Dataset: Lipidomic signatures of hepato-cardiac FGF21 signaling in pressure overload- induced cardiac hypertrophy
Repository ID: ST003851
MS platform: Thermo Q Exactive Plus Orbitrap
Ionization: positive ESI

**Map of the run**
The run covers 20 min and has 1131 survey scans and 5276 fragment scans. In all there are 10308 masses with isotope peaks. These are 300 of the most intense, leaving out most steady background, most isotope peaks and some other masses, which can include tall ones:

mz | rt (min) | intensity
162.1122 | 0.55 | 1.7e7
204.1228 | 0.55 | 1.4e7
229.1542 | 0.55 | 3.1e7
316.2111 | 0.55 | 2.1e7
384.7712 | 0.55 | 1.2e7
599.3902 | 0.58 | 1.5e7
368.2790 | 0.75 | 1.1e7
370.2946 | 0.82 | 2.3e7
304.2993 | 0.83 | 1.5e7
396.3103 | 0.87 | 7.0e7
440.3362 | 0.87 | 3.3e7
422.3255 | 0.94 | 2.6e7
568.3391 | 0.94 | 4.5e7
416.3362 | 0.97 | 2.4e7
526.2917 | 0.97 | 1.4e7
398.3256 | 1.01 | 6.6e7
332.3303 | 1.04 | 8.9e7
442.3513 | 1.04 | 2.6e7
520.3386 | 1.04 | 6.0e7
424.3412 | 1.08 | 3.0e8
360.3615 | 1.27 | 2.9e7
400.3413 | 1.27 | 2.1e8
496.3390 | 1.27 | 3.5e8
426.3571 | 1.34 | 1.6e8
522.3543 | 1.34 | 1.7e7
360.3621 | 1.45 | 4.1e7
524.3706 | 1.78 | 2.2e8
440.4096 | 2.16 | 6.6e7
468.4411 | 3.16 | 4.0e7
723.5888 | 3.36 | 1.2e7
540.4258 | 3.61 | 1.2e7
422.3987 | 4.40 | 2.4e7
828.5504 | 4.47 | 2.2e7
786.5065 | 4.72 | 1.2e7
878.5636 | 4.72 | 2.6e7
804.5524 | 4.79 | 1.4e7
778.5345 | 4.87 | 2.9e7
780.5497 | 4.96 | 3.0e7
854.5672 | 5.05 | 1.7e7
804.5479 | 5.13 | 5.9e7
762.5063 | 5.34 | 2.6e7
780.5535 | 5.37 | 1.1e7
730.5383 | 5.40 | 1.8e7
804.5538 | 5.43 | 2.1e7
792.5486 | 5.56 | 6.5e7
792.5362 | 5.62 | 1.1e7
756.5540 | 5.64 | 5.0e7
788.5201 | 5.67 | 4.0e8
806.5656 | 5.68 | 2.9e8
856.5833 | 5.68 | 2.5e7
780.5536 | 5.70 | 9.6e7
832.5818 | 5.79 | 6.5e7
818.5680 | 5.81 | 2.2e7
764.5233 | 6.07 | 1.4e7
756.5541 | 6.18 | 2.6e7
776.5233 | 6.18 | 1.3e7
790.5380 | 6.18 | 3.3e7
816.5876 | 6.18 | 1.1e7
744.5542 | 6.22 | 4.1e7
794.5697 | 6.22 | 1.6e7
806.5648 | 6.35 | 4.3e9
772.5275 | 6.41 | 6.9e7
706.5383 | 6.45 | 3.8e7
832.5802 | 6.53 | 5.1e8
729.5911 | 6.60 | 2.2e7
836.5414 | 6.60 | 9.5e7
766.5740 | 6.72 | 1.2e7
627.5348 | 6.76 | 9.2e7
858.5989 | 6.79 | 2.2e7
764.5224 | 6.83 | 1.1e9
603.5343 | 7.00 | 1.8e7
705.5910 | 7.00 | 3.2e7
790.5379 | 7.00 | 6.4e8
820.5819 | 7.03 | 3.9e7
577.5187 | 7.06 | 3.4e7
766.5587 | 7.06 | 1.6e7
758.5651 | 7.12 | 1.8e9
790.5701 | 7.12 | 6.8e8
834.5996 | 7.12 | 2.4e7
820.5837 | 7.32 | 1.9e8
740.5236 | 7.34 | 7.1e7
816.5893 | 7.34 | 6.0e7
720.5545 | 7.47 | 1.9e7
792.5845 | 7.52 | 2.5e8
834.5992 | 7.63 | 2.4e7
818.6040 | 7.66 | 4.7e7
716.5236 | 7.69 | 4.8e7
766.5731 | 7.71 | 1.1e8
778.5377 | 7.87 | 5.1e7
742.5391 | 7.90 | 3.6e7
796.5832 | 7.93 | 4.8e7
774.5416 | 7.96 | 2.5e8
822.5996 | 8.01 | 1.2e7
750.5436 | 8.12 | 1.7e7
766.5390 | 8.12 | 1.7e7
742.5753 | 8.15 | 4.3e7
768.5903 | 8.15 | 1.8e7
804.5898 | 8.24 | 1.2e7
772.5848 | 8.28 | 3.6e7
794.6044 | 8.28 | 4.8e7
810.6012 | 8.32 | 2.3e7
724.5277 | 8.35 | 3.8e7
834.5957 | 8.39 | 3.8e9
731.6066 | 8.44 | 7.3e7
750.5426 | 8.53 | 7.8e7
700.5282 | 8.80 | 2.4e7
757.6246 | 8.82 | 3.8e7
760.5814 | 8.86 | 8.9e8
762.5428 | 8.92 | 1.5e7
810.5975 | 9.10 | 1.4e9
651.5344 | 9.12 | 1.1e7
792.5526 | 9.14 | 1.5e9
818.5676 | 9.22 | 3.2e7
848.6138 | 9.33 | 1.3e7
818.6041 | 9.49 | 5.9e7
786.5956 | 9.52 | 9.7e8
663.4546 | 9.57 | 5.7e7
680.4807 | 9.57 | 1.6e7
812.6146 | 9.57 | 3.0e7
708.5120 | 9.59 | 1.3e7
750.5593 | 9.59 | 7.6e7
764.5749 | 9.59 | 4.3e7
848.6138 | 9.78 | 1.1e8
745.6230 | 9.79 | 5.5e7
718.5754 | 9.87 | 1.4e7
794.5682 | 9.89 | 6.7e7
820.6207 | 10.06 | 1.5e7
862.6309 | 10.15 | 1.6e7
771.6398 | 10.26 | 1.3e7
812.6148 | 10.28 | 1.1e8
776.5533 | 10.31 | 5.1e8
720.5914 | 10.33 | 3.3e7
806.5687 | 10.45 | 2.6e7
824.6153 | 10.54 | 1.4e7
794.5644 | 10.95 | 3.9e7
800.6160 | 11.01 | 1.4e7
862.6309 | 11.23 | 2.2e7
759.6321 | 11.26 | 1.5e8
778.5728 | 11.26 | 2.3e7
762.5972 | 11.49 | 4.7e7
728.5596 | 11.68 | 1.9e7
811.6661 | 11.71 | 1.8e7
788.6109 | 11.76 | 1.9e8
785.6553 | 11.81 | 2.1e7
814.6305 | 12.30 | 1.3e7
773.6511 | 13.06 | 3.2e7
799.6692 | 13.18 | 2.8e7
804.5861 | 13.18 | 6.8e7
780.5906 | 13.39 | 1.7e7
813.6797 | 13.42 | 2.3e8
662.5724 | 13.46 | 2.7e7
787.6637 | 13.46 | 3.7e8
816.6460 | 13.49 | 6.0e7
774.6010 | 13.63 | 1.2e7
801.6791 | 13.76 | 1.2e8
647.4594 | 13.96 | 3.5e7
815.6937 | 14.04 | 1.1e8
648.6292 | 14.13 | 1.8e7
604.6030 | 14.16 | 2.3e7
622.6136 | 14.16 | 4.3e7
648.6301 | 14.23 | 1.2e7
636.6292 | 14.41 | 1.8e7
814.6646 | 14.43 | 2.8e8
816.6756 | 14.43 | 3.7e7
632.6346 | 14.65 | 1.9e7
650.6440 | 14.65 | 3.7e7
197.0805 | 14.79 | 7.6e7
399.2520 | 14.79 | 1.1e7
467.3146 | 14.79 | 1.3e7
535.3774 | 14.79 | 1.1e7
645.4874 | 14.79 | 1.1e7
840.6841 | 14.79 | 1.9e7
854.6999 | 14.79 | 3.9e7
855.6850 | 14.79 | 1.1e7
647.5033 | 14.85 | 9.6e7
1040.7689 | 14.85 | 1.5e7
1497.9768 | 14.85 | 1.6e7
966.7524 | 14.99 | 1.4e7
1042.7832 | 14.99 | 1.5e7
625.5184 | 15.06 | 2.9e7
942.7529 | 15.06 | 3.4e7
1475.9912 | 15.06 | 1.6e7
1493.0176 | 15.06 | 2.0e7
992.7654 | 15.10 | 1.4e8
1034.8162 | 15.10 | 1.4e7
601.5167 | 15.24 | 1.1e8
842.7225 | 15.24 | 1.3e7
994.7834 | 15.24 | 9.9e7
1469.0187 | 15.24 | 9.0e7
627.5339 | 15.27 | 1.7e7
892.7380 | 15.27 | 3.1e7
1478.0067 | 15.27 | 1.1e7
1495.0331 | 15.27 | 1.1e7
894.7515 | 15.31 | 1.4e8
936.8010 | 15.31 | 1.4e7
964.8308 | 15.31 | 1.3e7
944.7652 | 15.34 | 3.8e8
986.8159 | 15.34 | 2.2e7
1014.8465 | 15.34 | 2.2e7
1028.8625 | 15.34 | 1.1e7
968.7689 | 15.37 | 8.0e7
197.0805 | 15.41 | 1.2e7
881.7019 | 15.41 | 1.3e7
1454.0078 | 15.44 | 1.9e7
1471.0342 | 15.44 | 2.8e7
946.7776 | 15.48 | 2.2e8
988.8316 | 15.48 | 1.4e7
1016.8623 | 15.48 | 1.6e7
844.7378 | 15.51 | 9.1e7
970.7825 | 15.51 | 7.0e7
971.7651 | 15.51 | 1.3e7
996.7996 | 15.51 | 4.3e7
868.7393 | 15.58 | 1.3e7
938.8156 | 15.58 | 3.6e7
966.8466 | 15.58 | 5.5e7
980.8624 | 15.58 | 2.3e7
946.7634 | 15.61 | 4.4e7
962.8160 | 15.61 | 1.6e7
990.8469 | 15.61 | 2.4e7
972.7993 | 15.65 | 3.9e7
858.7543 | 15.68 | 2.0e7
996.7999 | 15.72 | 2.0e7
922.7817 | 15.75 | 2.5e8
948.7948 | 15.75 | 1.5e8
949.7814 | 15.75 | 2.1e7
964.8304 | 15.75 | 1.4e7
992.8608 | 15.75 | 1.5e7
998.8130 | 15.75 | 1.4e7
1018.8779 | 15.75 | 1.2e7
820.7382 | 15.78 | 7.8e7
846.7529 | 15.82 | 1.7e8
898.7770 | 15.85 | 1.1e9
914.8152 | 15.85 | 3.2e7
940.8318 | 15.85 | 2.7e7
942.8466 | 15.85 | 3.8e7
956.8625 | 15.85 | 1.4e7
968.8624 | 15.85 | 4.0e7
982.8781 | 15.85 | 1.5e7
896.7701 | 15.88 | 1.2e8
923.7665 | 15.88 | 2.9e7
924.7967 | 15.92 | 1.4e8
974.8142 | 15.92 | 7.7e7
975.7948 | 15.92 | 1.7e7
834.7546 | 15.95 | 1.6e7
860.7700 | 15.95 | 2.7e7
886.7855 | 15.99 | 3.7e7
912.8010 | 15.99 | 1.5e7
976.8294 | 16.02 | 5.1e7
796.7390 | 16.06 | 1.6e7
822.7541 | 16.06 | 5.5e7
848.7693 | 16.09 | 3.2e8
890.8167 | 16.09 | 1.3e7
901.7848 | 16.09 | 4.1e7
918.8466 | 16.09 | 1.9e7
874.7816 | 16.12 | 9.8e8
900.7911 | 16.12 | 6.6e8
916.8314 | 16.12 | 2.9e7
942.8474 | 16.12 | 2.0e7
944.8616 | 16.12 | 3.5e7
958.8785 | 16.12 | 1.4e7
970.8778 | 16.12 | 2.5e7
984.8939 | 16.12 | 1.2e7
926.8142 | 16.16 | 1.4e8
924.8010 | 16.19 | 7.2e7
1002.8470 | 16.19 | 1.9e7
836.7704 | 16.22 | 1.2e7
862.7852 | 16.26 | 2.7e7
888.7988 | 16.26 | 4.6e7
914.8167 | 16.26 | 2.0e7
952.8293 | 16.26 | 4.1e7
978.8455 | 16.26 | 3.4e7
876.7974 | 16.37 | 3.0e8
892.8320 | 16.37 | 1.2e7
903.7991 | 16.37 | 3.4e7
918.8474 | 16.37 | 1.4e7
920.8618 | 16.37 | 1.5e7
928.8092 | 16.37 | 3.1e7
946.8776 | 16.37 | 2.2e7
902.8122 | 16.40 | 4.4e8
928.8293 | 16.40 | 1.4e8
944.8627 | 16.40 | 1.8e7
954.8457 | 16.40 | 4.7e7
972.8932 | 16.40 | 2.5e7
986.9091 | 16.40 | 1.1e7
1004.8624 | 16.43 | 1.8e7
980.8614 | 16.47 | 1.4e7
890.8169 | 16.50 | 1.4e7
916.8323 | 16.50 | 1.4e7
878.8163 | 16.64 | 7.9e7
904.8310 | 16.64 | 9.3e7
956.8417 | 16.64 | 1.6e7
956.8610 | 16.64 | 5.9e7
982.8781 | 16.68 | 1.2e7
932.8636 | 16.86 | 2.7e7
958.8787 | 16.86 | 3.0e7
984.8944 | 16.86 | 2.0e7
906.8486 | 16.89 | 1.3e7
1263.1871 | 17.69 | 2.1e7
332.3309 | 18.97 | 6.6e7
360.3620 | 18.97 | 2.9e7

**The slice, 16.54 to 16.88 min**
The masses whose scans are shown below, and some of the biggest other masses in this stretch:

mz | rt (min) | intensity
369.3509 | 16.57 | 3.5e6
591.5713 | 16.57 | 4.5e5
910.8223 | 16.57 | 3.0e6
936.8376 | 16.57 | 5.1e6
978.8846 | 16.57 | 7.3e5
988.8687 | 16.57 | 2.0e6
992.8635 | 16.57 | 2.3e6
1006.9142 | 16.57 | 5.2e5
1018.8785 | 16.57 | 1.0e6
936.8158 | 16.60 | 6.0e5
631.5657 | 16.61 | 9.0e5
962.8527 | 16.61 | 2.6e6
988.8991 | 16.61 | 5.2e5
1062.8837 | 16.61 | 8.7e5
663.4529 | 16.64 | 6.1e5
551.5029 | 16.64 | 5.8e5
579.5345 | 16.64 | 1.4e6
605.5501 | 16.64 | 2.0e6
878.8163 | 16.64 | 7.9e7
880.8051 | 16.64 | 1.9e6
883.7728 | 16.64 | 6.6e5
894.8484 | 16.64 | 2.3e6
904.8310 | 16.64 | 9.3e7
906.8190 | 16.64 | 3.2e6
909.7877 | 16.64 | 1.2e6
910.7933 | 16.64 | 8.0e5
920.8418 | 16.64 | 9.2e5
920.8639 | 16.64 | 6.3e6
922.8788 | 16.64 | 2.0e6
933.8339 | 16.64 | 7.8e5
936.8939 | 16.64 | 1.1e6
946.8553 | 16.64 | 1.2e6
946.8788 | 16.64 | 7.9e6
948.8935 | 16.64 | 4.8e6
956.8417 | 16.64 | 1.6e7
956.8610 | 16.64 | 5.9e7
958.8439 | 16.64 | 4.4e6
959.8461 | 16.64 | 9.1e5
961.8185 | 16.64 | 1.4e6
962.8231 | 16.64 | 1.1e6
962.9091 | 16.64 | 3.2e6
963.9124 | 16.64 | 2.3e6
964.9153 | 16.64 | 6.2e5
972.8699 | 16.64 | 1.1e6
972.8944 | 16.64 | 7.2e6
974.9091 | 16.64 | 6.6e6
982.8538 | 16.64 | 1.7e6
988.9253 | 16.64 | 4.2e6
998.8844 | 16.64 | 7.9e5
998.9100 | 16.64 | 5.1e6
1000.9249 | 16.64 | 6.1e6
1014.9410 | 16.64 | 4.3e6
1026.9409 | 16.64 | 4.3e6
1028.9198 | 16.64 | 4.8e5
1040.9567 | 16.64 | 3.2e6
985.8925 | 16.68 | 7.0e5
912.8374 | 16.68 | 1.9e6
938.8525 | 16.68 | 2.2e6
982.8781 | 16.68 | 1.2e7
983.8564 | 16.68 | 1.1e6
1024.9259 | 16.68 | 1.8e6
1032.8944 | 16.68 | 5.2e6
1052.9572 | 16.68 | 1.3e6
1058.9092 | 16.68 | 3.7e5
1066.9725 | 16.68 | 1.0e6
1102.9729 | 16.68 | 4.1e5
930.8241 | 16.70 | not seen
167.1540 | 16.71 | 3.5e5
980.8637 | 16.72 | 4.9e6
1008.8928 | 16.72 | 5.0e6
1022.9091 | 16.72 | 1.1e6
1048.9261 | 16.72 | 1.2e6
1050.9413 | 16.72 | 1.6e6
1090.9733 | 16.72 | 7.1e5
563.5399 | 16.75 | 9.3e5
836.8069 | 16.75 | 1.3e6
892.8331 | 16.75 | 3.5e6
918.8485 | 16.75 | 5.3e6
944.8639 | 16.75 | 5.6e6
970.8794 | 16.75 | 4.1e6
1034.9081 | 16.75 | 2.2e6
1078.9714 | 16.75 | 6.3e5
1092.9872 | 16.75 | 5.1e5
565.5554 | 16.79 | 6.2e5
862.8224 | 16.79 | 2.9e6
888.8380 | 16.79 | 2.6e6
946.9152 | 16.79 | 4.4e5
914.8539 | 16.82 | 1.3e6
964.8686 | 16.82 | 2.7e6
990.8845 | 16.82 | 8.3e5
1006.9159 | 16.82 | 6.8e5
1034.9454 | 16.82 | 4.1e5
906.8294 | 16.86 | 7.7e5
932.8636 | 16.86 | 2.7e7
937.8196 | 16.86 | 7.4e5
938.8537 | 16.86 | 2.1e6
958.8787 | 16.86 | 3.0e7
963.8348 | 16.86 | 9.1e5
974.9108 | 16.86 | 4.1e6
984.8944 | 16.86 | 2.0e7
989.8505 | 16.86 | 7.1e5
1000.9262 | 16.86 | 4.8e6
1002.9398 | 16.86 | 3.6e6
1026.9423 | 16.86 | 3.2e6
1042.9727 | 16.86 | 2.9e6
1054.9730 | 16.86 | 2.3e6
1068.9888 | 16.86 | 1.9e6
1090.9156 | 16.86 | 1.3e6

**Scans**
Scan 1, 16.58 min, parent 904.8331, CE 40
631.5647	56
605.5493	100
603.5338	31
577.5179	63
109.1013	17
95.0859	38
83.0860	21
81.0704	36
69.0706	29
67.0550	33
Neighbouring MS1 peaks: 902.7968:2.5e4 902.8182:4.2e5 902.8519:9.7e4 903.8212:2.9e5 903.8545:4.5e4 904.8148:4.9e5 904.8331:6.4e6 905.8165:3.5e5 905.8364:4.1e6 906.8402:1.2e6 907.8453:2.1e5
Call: Assigned ions: 631.5647 C41H75O4+, 605.5493 C39H73O4+, 577.5179 C37H69O4+, 95.0859 C7H11+. [M+NH4]+ of TG 54:2, C57H106O6 (rule-based lipid annotation). Sum composition; the individual chains are not resolved.

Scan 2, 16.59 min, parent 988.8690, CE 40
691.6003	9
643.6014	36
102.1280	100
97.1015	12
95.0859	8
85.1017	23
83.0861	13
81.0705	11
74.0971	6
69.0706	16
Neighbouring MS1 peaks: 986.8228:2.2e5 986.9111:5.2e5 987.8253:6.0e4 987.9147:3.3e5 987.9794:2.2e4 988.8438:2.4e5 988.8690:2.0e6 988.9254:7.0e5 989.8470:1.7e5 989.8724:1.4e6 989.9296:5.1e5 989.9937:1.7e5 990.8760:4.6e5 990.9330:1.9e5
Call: Fragments: 643.6014 C43H79O3+, 85.1017 C6H13+, 83.0861 C6H11+, 69.0706 C5H9+. Best ion formula, uncertain: C65H114NO5+.

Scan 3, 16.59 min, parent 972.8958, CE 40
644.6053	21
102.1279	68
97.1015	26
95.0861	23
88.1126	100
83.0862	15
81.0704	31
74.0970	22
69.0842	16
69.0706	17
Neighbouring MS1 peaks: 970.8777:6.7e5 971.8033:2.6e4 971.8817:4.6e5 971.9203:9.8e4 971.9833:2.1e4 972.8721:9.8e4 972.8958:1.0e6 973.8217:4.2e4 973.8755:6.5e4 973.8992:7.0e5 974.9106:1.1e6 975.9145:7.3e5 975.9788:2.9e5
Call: Best ion formula, uncertain: C62H118NO6+. This scan alone may not settle the call.

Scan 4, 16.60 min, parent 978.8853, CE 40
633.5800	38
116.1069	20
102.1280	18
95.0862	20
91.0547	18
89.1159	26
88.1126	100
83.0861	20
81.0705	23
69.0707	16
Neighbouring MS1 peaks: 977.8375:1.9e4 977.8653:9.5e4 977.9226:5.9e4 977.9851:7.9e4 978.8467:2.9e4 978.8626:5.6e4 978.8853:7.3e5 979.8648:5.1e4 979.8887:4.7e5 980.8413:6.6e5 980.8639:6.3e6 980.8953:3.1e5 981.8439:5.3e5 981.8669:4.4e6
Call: Best ion formula, uncertain: C64H116NO5+. This ion alone may not settle the call.

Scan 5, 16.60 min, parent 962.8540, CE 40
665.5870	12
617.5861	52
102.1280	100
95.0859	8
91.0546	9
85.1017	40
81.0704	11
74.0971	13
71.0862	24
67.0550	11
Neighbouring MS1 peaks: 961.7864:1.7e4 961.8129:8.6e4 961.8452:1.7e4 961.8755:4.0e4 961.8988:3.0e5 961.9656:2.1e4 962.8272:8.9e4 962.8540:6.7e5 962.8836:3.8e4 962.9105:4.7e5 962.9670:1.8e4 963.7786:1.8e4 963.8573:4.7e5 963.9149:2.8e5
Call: Fragments: 665.5870 C45H77O3+, 617.5861 C41H77O3+, 85.1017 C6H13+, 71.0862 C5H11+. Best ion formula, uncertain: C63H112NO5+.

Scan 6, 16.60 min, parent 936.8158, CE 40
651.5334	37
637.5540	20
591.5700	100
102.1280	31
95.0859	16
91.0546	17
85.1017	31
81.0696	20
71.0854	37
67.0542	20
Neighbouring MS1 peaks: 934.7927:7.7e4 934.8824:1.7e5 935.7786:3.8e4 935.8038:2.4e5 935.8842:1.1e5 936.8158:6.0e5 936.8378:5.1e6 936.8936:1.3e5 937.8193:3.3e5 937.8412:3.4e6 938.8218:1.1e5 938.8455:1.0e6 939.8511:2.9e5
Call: Small ions: 102.1280 C6H16N+, 85.1017 C6H13+, 81.0696 C6H9+, 71.0854 C5H11+, 67.0542 C5H7+. The spectrum may be mixed.

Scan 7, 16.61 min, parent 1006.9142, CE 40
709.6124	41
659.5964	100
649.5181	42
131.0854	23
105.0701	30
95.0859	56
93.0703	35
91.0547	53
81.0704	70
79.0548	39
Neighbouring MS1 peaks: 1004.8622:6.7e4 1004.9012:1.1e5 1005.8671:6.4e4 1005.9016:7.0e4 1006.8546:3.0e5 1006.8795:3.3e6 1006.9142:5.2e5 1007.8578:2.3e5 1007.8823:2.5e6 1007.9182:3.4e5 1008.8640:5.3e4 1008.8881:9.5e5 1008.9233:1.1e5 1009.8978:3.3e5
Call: Best ion formula, uncertain: C66H120NO5+. This ion alone may not settle the call. The spectrum may be mixed.

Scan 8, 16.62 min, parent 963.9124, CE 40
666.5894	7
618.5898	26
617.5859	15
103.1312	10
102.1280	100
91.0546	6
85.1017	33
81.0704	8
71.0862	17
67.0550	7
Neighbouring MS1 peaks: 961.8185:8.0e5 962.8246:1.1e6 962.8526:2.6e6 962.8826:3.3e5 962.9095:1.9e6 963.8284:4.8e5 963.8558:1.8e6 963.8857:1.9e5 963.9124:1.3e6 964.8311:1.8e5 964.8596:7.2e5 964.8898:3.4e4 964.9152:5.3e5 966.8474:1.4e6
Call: The ion is C61H120NO6+. What was isolated is the M+1 isotope of that ion. The spectrum may be mixed.

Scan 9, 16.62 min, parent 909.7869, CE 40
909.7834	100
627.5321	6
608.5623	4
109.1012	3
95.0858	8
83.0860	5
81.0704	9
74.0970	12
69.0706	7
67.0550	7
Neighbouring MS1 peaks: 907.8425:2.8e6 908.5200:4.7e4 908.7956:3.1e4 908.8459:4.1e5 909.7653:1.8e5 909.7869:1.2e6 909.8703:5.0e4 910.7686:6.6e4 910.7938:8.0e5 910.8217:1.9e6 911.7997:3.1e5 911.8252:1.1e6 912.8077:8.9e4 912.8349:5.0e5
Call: Comes out with scan 1, and together they fit one molecule, C57H106O6, as [M+NH4]+ there and [M+Na]+ here. Without that clue: Small ions: 95.0858 C7H11+, 81.0704 C6H9+, 74.0970 C4H12N+, 69.0706 C5H9+, 67.0550 C5H7+.

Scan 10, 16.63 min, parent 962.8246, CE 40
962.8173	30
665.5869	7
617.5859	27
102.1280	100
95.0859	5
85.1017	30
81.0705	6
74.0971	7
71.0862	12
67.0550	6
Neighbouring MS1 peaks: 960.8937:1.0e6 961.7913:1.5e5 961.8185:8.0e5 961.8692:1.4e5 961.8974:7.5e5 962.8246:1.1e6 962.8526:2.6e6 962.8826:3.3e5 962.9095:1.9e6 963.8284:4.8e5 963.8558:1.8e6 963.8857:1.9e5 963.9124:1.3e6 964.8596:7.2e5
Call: Small ions: 102.1280 C6H16N+, 85.1017 C6H13+, 81.0705 C6H9+, 74.0971 C4H12N+, 71.0862 C5H11+. The spectrum may be mixed.

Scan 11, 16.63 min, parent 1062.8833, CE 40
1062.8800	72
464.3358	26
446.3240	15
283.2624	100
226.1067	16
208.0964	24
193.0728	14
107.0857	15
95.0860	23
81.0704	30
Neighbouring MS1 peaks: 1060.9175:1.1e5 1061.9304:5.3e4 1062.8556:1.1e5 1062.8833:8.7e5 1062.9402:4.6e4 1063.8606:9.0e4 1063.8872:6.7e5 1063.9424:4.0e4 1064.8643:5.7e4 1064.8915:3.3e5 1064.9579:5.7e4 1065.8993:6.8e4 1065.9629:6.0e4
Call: Best ion formula, uncertain: C66H121KNO6+. This ion alone may not settle the call.

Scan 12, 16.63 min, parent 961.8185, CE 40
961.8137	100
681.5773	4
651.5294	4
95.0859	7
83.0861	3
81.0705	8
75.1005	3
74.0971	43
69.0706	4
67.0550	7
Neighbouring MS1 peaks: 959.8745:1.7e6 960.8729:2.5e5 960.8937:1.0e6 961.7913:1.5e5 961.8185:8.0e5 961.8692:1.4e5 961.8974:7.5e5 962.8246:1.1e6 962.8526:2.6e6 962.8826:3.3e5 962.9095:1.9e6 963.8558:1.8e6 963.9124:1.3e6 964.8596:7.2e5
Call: Small ions: 95.0859 C7H11+, 81.0705 C6H9+, 74.0971 C4H12N+, 69.0706 C5H9+, 67.0550 C5H7+. The spectrum may be mixed.

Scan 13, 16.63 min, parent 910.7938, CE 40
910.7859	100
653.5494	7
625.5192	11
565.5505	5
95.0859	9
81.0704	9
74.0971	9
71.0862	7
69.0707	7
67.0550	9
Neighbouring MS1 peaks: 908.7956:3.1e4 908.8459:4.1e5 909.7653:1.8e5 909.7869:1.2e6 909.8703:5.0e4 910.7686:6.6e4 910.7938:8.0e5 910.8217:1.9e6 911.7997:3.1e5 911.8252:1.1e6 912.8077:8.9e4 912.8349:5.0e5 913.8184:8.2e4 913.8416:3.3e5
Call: Best ion formula, uncertain: C57H106NaO6+. The spectrum may be mixed.

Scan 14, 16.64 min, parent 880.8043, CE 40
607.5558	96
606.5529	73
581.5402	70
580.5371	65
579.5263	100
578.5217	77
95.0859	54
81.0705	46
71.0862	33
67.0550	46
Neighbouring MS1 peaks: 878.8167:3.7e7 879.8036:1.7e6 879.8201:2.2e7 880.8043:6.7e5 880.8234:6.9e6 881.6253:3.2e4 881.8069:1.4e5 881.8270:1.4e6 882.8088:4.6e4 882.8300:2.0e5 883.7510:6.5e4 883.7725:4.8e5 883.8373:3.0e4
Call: Small ions: 95.0859 C7H11+, 81.0705 C6H9+, 71.0862 C5H11+, 67.0550 C5H7+. The spectrum may be mixed.

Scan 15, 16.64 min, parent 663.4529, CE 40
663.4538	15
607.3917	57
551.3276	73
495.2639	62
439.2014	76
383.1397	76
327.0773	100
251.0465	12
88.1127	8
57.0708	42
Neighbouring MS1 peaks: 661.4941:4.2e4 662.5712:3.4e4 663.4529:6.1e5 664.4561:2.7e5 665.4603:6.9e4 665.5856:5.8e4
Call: Neutral losses: C4H8 to 607.3917. Small ions: 88.1127 C5H14N+, 57.0708 C4H9+.

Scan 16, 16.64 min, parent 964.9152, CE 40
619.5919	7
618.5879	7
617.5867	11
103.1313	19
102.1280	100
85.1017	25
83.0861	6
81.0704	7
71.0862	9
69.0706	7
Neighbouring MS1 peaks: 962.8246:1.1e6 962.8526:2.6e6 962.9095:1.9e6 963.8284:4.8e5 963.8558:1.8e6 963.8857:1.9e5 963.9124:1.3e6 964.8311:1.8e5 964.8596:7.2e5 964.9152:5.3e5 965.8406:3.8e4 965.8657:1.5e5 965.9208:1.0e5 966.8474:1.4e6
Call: Best ion formula, uncertain: C61H120NO6+. What was isolated is the M+2 isotope of that ion. The spectrum may be mixed.

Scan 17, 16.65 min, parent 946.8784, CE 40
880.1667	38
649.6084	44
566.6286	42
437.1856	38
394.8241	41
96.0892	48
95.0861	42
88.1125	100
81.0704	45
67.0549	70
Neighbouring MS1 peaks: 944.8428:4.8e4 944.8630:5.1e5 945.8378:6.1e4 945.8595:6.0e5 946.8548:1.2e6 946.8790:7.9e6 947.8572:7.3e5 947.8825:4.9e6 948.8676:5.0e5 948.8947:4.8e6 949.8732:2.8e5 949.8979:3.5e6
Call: Assigned product ions: 566.6286 C38H80NO+, 95.0861 C7H11+, 81.0704 C6H9+, 67.0549 C5H7+. Best ion formula, uncertain: C60H116NO6+.

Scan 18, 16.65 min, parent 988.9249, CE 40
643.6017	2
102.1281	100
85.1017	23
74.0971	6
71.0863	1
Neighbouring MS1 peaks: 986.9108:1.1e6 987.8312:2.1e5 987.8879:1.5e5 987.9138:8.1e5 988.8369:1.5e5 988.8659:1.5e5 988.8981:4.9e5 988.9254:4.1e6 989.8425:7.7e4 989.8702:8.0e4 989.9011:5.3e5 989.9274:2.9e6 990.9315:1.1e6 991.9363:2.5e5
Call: Best ion formula, uncertain: C63H122NO6+.

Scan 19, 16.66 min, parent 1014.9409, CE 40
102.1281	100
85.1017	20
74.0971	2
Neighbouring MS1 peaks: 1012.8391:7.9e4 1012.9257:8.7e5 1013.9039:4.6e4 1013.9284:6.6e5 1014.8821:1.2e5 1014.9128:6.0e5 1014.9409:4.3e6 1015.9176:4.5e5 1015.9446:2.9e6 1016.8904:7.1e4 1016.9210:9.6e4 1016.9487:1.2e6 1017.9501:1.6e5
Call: Best ion formula, uncertain: C65H124NO6+. Class: Glycerolipids.

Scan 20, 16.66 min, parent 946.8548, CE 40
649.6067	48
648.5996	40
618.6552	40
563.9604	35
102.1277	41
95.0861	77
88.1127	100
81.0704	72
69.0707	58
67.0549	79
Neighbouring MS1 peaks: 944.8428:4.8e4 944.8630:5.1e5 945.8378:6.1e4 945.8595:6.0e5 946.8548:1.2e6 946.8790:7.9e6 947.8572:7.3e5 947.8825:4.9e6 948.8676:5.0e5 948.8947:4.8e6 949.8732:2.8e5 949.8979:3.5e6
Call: Small ions: 95.0861 C7H11+, 88.1127 C5H14N+, 81.0704 C6H9+, 69.0707 C5H9+, 67.0549 C5H7+. The spectrum may be mixed.

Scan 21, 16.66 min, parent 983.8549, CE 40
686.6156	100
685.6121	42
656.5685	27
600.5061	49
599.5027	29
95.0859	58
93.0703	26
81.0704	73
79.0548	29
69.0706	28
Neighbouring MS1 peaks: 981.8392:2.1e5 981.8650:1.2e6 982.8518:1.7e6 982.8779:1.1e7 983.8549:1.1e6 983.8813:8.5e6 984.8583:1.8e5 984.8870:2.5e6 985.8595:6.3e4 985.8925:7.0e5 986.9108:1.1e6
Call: Small ions: 95.0859 C7H11+, 93.0703 C7H9+, 81.0704 C6H9+, 79.0548 C6H7+, 69.0706 C5H9+. The spectrum may be mixed.

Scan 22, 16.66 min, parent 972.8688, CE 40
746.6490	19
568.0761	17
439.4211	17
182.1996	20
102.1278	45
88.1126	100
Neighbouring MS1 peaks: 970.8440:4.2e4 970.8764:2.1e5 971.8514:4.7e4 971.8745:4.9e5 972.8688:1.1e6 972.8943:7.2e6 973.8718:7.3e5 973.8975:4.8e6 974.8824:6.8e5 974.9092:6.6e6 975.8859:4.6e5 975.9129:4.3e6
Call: Small ions: 102.1278 C6H16N+, 88.1126 C5H14N+. The spectrum may be mixed.

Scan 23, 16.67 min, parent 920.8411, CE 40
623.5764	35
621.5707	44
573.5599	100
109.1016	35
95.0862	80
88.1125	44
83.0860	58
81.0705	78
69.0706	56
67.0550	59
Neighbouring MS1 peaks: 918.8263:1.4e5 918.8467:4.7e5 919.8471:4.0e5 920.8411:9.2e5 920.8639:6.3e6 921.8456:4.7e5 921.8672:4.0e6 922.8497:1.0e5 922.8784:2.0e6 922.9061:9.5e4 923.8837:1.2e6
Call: Small ions: 95.0862 C7H11+, 83.0860 C6H11+, 81.0705 C6H9+, 69.0706 C5H9+, 67.0550 C5H7+. The spectrum may be mixed.

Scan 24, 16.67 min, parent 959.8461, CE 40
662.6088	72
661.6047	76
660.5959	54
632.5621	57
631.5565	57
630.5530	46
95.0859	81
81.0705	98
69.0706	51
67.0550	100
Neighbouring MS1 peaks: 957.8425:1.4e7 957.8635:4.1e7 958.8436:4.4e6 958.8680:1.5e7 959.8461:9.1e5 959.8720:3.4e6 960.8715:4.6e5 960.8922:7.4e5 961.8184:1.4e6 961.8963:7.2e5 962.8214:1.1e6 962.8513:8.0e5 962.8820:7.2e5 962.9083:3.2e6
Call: Small ions: 95.0859 C7H11+, 81.0705 C6H9+, 69.0706 C5H9+, 67.0550 C5H7+. The spectrum may be mixed.

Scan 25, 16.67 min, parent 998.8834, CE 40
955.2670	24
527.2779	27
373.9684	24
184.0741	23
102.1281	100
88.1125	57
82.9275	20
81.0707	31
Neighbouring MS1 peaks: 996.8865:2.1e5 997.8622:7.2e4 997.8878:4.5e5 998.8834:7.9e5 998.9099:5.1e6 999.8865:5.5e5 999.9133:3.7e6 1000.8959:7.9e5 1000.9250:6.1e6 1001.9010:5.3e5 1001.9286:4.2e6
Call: Small ions: 102.1281 C6H16N+, 88.1125 C5H14N+, 81.0707 C6H9+. The spectrum may be mixed.

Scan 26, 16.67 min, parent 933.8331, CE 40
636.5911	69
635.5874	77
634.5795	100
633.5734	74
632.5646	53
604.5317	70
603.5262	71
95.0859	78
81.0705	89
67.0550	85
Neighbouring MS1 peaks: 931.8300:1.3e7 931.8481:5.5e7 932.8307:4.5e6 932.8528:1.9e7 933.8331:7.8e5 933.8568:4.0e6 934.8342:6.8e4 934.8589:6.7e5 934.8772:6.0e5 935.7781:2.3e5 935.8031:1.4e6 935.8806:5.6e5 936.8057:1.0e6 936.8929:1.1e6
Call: Small ions: 95.0859 C7H11+, 81.0705 C6H9+, 67.0550 C5H7+. The spectrum may be mixed.

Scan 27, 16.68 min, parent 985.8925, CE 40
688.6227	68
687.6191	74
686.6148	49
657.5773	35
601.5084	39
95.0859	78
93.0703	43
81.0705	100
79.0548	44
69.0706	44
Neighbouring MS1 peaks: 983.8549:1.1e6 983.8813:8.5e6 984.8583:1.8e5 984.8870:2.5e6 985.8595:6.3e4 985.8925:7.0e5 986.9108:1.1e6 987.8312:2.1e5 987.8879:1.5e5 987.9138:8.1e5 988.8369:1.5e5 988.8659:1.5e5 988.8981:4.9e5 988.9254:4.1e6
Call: Best ion formula, uncertain: C62H117N2O6+. This ion alone may not settle the call.

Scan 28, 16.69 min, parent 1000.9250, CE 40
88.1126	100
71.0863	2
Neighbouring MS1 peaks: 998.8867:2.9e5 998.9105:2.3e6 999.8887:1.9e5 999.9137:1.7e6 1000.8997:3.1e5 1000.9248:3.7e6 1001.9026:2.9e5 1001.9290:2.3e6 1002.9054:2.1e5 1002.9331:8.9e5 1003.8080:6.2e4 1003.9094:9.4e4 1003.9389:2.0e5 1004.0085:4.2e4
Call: Best ion formula, uncertain: C64H122NO6+.

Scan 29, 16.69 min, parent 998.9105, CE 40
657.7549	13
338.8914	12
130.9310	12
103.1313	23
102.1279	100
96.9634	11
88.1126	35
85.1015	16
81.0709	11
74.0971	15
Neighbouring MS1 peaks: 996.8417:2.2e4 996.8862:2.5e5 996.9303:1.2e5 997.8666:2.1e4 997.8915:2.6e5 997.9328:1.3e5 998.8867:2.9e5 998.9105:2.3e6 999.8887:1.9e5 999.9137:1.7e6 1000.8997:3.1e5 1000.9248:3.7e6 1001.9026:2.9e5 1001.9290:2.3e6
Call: The ion is C64H120NO6+. This scan alone may not settle the call.

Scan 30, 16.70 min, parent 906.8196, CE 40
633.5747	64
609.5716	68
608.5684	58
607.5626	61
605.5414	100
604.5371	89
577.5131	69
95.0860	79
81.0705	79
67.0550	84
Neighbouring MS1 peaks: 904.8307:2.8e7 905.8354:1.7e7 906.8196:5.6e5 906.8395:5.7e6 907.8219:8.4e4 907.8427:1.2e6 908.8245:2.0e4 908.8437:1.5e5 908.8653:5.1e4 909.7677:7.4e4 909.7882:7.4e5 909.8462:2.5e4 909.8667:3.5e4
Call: Small ions: 95.0860 C7H11+, 81.0705 C6H9+, 67.0550 C5H7+. The spectrum may be mixed.

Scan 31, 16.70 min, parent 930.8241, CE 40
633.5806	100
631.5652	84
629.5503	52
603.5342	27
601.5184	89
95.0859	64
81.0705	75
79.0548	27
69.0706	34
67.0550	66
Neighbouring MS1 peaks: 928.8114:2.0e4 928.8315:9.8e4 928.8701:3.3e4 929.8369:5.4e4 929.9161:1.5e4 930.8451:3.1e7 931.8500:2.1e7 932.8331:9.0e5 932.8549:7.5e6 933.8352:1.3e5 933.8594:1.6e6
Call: Small ions: 95.0859 C7H11+, 81.0705 C6H9+, 79.0548 C6H7+, 69.0706 C5H9+, 67.0550 C5H7+.

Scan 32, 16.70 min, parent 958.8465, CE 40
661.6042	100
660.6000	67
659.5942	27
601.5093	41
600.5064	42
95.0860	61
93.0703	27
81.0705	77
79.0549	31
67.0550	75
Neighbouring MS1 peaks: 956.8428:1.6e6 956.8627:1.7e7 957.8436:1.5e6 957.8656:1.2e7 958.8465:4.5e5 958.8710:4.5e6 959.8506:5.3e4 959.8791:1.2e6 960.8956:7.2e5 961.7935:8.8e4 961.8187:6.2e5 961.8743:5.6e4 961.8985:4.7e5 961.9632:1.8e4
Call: Small ions: 95.0860 C7H11+, 93.0703 C7H9+, 81.0705 C6H9+, 79.0549 C6H7+, 67.0550 C5H7+. The spectrum may be mixed.

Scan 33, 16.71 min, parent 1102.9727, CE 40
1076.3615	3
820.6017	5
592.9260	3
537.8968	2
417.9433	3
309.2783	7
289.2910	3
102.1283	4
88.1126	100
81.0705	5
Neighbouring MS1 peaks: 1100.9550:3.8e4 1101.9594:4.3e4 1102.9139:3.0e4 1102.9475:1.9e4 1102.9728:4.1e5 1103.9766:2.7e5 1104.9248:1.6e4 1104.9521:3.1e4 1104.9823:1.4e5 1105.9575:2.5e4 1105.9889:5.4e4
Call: Fragments: 309.2783 C20H37O2+, 81.0705 C6H9+. Best ion formula, uncertain: C72H128NO6+.

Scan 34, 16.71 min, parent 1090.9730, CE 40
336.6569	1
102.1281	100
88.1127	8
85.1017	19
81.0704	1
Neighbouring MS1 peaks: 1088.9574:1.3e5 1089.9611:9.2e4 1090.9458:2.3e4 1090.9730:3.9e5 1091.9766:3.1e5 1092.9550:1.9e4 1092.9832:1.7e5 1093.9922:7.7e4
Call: Small ions: 102.1281 C6H16N+, 88.1127 C5H14N+, 85.1017 C6H13+.

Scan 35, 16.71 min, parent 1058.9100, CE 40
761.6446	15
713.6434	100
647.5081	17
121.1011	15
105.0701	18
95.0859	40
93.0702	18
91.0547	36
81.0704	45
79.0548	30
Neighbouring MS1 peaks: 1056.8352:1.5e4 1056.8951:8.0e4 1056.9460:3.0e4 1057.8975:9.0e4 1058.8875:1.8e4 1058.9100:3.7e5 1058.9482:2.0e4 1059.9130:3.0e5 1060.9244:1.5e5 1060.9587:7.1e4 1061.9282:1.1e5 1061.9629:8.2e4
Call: Assigned product ions: 713.6434 C47H85O4+, 95.0859 C7H11+, 81.0704 C6H9+. Best ion formula, uncertain: C69H120NO6+.

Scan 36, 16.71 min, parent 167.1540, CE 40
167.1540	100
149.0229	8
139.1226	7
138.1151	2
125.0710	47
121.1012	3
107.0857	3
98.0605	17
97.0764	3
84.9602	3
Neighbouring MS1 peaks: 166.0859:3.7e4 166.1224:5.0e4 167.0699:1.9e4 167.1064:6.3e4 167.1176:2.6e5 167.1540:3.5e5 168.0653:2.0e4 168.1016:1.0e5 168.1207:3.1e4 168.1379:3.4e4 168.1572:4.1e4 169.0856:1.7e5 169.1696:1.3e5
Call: Peaks explained: 139.1226 C8H15N2+, 97.0764 C5H9N2+. Best ion formula, uncertain: C10H19N2+. The spectrum may be mixed.

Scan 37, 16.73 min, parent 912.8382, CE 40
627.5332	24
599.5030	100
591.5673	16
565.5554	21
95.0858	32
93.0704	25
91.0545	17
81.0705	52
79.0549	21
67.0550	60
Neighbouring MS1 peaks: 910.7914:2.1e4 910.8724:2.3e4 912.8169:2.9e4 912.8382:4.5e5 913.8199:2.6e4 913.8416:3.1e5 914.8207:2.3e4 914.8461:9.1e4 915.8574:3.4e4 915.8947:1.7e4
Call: Small ions: 95.0858 C7H11+, 93.0704 C7H9+, 81.0705 C6H9+, 79.0549 C6H7+, 67.0550 C5H7+.

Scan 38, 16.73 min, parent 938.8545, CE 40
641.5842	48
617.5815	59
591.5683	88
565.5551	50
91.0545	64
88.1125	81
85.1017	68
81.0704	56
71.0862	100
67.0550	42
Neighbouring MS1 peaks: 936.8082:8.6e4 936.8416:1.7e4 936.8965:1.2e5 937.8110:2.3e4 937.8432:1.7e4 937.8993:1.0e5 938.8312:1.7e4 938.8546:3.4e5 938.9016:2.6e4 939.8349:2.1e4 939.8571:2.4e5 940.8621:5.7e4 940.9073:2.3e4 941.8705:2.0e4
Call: Best ion formula, uncertain: C61H112NO5+. This ion alone may not settle the call.

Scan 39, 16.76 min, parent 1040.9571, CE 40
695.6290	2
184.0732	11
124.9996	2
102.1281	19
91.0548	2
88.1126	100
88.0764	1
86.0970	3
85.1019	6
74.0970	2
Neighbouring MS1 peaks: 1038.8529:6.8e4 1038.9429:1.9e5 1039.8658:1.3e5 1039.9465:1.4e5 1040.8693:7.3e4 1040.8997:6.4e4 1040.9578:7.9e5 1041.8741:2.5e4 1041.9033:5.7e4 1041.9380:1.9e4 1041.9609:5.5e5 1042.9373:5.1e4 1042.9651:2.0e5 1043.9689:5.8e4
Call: Best ion formula, uncertain: C67H126NO6+.

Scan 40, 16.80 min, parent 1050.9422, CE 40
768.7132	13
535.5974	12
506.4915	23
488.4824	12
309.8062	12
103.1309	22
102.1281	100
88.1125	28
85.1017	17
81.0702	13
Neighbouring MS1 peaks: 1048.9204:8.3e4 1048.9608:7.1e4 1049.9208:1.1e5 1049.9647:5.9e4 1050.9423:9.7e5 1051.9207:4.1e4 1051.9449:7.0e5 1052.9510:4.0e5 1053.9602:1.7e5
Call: Best ion formula, uncertain: C68H124NO6+. This scan alone may not settle the call.

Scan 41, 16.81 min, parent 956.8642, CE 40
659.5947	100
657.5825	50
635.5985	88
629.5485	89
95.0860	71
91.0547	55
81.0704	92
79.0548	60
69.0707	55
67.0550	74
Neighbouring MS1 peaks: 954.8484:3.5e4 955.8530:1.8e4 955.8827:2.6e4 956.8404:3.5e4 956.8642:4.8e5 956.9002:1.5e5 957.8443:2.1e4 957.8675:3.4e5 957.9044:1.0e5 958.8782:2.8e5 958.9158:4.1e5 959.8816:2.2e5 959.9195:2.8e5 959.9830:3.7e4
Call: Fragment formulas: 635.5985 C41H79O4+, 95.0860 C7H11+, 91.0547 C7H7+, 81.0704 C6H9+, 79.0548 C6H7+, 67.0550 C5H7+. The ion is C61H114NO6+.

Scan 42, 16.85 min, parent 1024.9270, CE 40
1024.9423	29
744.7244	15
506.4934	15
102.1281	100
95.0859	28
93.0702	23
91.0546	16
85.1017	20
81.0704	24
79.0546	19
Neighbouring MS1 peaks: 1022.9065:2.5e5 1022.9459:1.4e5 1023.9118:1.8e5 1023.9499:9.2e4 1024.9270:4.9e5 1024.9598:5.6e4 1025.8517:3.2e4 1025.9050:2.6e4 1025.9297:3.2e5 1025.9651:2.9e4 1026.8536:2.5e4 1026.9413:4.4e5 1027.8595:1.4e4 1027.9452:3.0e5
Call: Peaks explained: 95.0859 C7H11+, 93.0702 C7H9+, 91.0546 C7H7+, 85.1017 C6H13+, 81.0704 C6H9+, 79.0546 C6H7+. Best ion formula, uncertain: C66H122NO6+.

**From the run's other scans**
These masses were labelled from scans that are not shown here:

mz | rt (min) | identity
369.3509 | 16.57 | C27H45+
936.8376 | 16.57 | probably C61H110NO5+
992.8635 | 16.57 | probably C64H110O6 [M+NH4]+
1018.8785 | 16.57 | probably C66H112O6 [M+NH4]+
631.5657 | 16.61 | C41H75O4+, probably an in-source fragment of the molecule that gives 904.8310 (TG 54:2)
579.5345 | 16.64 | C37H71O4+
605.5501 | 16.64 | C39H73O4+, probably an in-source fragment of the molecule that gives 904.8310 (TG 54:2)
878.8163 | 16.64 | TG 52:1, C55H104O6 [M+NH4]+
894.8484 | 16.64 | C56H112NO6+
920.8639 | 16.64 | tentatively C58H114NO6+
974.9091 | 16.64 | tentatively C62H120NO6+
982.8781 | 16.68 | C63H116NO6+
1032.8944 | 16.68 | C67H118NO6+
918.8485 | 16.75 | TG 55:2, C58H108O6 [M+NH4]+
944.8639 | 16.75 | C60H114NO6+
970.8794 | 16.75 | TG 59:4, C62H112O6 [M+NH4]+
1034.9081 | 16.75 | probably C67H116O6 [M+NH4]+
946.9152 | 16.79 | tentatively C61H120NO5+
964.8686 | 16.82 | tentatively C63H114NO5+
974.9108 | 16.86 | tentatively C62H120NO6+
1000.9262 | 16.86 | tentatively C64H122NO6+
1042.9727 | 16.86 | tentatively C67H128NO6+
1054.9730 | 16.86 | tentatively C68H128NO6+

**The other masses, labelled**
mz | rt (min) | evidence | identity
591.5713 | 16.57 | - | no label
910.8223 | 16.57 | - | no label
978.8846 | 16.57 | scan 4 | tentatively C64H116NO5+
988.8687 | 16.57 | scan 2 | tentatively C65H114NO5+
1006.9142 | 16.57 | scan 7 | tentatively C66H120NO5+ (the spectrum may be mixed)
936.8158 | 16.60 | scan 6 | no label
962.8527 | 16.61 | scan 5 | tentatively C63H112NO5+
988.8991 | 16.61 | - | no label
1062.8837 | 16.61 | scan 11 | tentatively C66H121KNO6+
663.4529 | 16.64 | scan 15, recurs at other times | no label (perhaps background, or a peak's tail)
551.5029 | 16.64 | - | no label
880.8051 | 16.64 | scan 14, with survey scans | probably an isotope peak of 878.8163
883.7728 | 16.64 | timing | probably [M+Na]+ of the molecule that gives 878.8163 (TG 52:1)
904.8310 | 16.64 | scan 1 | TG 54:2, C57H106O6 [M+NH4]+
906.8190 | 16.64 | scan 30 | no label
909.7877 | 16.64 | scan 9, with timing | probably [M+Na]+ of the molecule that gives 904.8310 (TG 54:2)
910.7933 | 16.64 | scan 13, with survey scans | probably an isotope peak of 909.7877
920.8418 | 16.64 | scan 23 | no label
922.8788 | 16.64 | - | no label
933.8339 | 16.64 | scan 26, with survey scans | probably an isotope peak of 931.8301
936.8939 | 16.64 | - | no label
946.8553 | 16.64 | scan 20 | no label
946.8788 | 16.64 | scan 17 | tentatively C60H116NO6+
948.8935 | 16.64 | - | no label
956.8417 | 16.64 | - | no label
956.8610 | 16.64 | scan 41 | C61H114NO6+
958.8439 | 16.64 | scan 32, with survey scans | probably an isotope peak of 956.8417
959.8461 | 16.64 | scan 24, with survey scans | probably an isotope peak of 956.8417
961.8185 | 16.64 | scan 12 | no label
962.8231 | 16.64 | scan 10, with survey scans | probably an isotope peak of 961.8185
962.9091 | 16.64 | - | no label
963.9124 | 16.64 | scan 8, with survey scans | probably an isotope peak of 962.9091
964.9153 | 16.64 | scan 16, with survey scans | probably an isotope peak of 962.9091
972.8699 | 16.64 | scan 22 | no label
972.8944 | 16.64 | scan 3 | tentatively C62H118NO6+
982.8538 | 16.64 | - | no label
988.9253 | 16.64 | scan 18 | tentatively C63H122NO6+
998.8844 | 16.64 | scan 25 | no label
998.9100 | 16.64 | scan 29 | probably C64H120NO6+
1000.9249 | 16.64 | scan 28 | tentatively C64H122NO6+
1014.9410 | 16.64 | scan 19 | tentatively C65H124NO6+
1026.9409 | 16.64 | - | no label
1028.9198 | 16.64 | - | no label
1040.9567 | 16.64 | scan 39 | tentatively C67H126NO6+
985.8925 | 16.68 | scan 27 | tentatively C62H117N2O6+
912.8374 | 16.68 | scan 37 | no label
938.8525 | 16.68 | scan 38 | tentatively C61H112NO5+
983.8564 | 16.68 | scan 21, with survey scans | probably an isotope peak of 982.8538
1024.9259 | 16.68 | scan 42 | tentatively C66H122NO6+
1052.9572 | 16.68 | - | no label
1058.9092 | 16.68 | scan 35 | tentatively C69H120NO6+
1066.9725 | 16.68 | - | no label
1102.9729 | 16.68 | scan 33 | tentatively C72H128NO6+
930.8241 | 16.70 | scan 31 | no label
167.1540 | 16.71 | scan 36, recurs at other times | tentatively C10H19N2+ (the spectrum may be mixed) (perhaps background, or a peak's tail)
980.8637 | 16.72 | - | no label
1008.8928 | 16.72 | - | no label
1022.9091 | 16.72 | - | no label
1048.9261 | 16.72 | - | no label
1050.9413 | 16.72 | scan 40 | tentatively C68H124NO6+
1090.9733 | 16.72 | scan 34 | no label
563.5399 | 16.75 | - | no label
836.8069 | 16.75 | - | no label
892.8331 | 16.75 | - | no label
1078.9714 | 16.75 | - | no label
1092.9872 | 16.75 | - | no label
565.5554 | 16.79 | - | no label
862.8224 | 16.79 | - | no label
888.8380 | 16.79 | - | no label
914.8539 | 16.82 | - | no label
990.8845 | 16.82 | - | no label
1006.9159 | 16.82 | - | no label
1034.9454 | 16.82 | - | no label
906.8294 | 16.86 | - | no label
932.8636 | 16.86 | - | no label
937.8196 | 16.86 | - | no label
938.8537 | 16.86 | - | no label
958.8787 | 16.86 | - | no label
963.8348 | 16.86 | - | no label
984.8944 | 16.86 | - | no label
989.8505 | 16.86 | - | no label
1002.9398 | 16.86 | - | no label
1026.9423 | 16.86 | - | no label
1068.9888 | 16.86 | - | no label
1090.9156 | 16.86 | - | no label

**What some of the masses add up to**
- At 16.64 min, 4 masses probably come from one molecule, TG 54:2 (C57H106O6): 904.8310 [M+NH4]+, 909.7877 [M+Na]+, 605.5501 fragment and 631.5657 fragment.
- At 16.64 min, 2 masses probably come from one molecule, TG 52:1 (C55H104O6): 878.8163 [M+NH4]+ and 883.7728 [M+Na]+.